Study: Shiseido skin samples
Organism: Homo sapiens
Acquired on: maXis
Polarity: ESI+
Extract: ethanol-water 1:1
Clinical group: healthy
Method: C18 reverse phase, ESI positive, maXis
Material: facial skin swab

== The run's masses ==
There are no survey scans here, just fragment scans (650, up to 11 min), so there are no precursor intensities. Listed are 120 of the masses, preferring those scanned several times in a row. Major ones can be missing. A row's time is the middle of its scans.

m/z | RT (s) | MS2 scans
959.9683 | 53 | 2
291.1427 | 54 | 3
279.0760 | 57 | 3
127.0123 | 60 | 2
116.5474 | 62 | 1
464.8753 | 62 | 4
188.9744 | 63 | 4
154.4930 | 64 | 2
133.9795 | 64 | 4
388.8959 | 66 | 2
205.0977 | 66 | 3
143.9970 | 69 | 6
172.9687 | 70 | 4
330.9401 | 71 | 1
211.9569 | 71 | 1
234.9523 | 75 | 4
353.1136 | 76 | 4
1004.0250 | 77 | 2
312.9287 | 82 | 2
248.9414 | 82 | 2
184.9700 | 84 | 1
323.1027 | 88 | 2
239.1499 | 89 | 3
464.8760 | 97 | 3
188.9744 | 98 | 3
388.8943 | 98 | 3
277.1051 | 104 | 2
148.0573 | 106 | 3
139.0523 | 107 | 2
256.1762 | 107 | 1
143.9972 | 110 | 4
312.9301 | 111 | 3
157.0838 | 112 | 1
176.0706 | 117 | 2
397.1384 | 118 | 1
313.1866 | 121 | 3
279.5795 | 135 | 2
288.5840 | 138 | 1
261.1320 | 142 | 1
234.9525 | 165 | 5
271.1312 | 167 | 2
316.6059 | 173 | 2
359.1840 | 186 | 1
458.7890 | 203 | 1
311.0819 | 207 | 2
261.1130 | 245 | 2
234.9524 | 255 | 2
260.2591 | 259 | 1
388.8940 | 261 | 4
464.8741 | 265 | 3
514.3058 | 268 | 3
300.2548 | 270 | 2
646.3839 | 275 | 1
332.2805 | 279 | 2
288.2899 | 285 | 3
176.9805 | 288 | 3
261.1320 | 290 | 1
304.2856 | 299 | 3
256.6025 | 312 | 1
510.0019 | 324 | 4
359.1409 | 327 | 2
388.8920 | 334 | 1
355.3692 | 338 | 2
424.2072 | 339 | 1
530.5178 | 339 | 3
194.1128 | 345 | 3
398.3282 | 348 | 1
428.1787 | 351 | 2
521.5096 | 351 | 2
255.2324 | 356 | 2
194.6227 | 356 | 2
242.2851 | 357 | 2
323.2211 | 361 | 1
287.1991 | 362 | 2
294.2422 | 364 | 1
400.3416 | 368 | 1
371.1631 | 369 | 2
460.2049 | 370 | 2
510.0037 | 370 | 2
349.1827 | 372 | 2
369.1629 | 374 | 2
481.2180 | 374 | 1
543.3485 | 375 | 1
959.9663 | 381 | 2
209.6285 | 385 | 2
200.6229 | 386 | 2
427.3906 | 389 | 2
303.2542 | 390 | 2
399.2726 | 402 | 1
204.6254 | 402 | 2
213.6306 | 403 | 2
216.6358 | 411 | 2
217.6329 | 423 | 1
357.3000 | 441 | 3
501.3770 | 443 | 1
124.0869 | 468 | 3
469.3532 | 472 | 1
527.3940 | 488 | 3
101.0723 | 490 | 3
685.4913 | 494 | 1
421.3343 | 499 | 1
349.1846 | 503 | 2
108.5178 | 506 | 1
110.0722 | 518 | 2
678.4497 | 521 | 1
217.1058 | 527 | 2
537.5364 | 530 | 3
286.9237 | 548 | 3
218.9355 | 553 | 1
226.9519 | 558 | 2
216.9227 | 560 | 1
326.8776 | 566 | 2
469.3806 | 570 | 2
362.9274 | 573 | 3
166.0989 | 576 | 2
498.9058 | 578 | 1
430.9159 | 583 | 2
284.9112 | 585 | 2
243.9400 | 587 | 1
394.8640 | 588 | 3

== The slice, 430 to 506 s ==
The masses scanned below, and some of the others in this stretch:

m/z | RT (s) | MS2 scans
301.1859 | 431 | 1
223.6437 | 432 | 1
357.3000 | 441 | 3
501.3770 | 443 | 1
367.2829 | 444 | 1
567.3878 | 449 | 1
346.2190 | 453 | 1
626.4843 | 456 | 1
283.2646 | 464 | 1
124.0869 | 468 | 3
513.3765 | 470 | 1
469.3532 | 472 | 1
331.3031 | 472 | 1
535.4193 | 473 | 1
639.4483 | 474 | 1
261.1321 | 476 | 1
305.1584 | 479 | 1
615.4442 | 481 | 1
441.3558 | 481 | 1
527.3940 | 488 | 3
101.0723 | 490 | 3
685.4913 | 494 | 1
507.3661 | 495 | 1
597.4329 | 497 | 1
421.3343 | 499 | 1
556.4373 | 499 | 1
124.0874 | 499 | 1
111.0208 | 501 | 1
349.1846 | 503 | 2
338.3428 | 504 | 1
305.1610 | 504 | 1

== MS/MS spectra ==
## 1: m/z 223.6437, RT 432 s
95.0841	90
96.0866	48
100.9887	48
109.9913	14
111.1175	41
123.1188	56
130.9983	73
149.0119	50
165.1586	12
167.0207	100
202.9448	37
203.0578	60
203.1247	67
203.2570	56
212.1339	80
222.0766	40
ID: Unknown.

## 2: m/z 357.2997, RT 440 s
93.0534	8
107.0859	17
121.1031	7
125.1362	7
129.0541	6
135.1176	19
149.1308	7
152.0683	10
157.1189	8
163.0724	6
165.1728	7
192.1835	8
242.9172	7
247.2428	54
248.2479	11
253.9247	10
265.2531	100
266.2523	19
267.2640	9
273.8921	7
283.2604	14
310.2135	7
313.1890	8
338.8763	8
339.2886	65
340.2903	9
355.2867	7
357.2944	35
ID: A weak lead: MG 18:1, C21H40O4, [M+H]+. (p = 0.57).
Annotated peaks:
m/z 339.2886 C21H39O3+ (H2O lost)
m/z 283.2604 C18H35O2+ (C3H6O2 lost)
m/z 265.2531 C18H33O+ (C3H8O3 lost)
m/z 247.2428 C18H31+
m/z 149.1308 C11H17+
m/z 135.1176 C10H15+
m/z 129.0541 C6H9O3+
m/z 121.1031 C9H13+
m/z 107.0859 C8H11+
m/z 93.0534 C3H9O3+

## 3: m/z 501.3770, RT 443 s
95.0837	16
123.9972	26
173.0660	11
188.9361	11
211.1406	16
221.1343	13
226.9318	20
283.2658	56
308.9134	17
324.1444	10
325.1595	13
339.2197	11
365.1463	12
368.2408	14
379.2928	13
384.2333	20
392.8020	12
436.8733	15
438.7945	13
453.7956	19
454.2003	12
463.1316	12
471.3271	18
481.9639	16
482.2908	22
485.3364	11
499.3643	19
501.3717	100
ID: Tentative composition C26H54NaO7+. This ion alone may not settle the call. Some main peaks are unassigned, so the spectrum may be mixed.

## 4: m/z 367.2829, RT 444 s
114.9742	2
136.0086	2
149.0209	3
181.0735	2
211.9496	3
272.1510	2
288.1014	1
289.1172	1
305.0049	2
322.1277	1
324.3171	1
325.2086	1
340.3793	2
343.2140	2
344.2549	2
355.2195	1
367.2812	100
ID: Tentative composition C20H40NaO4+. This ion alone may not settle the call.

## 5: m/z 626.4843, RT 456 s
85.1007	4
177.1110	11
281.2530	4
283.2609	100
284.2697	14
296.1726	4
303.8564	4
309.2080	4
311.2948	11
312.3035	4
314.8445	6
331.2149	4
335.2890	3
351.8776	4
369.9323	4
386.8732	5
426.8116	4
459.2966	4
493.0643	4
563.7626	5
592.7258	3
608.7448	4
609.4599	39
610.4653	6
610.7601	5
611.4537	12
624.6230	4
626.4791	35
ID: [M+NH4]+ of C32H64O10; a weak lead is CCCCCCCCCCCCCCCC(=O)OCCOCCOCCOCCOCCOCCOCCOCCO or something close to it. This scan alone may not settle the call. (p = 0.65).
Annotated peaks:
m/z 626.4791 C32H68NO10+ (precursor)
m/z 609.4599 C32H65O10+ (NH3 lost)
m/z 311.2948 C20H39O2+
m/z 283.2609 C18H35O2+
m/z 177.1110 C8H17O4+

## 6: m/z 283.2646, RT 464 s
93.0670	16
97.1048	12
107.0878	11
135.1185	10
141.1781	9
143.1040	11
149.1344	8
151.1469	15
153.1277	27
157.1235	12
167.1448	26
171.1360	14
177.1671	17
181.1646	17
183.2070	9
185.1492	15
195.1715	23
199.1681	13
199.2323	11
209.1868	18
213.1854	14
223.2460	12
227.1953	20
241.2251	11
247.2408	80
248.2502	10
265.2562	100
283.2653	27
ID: Ion formula C18H35O2+; adduct and structure open. This scan alone may not settle the call.

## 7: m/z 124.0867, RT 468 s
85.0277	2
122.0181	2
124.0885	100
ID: Ion formula C6H10N3+; adduct and structure open. This scan alone may not settle the call.

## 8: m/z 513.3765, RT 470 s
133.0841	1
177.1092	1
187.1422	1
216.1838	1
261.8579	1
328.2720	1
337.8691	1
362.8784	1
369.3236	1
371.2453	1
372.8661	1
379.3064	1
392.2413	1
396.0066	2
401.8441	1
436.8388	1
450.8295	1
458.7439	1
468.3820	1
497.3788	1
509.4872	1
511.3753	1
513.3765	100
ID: Ion formula C27H54NaO7+; adduct and structure open. This ion alone may not settle the call.

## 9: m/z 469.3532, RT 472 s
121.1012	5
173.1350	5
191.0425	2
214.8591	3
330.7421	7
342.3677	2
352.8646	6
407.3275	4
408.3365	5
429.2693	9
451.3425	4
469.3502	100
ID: Tentative composition C31H47O3+. What was isolated is the M+2 isotope of that ion.

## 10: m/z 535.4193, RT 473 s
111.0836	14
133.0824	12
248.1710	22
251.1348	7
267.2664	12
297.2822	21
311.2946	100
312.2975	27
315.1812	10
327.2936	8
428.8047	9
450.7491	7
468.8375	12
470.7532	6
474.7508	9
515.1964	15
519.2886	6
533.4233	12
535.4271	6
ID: C29H59O8+; most likely C29H58O8 as [M+H]+. No structure assigned. (p = 0.90). Likely class: Glycerolipids. This scan alone may not settle the call.
Annotated peaks:
m/z 311.2946 C20H39O2+
m/z 297.2822 C19H37O2+
m/z 267.2664 C18H35O+

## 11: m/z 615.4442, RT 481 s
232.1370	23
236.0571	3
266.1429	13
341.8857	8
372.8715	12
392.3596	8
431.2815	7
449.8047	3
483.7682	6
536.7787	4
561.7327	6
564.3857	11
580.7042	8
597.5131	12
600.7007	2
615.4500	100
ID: Tentative composition C32H64NaO9+. This ion alone may not settle the call.

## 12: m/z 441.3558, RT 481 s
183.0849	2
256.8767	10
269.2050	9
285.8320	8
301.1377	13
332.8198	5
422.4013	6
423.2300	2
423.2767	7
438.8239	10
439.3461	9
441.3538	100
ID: Tentative composition C24H50NaO5+. This ion alone may not settle the call.

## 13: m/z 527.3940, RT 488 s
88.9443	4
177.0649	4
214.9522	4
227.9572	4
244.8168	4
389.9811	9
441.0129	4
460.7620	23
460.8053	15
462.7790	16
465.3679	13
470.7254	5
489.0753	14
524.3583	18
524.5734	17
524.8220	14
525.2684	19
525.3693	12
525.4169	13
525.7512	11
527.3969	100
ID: Tentative composition C28H56NaO7+. This ion alone may not settle the call. Some main peaks are unassigned, so the spectrum may be mixed.

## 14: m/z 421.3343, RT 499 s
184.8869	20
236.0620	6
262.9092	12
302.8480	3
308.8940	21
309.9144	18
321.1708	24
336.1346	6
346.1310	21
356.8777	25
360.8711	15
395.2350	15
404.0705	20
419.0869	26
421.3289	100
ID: Tentative composition C24H46NaO4+. This ion alone may not settle the call. Some main peaks are unassigned, so the spectrum may be mixed.

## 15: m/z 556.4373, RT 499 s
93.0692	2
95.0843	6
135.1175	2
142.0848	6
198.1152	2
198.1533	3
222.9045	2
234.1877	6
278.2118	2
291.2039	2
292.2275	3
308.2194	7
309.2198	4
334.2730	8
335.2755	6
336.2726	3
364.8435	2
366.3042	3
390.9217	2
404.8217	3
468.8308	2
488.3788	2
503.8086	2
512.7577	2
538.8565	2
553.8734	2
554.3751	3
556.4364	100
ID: Losses from the precursor: C5H8 to 488.3788.

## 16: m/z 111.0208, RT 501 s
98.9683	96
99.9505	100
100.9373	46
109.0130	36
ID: Tentative composition C3H8ClO2+. Some main peaks are unassigned, so the spectrum may be mixed.

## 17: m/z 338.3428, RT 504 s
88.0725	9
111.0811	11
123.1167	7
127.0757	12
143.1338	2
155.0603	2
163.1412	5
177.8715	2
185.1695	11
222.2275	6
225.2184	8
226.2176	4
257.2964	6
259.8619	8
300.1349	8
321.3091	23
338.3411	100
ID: Ion formula C22H44NO+; adduct and structure open. This scan alone may not settle the call.

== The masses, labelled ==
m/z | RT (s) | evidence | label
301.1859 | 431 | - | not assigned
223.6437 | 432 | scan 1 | not assigned
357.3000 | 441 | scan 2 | tentatively MG 18:1, C21H40O4 [M+H]+
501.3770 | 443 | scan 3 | tentatively C26H54NaO7+ (the spectrum may be mixed)
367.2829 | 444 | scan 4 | tentatively C20H40NaO4+
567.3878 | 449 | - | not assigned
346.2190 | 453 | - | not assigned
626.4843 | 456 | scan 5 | tentatively CCCCCCCCCCCCCCCC(=O)OCCOCCOCCOCCOCCOCCOCCOCCO or an isomer, C32H64O10 [M+NH4]+, usually a lab contaminant
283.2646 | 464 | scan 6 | probably C18H35O2+
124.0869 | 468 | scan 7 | probably C6H10N3+
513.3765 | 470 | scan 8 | probably C27H54NaO7+
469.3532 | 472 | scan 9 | perhaps an isotope peak of C31H47O3+
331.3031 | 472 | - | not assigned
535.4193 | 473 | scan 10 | probably C29H58O8 [M+H]+
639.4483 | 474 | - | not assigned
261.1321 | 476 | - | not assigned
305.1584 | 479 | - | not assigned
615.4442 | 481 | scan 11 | tentatively C32H64NaO9+
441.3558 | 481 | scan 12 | tentatively C24H50NaO5+
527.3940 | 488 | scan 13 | tentatively C28H56NaO7+ (the spectrum may be mixed)
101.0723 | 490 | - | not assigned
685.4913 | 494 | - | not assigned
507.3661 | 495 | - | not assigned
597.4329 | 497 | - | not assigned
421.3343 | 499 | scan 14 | tentatively C24H46NaO4+ (the spectrum may be mixed)
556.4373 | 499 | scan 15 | not assigned
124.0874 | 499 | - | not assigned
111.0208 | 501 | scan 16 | tentatively C3H8ClO2+ (the spectrum may be mixed)
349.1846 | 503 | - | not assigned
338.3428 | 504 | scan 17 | probably C22H44NO+
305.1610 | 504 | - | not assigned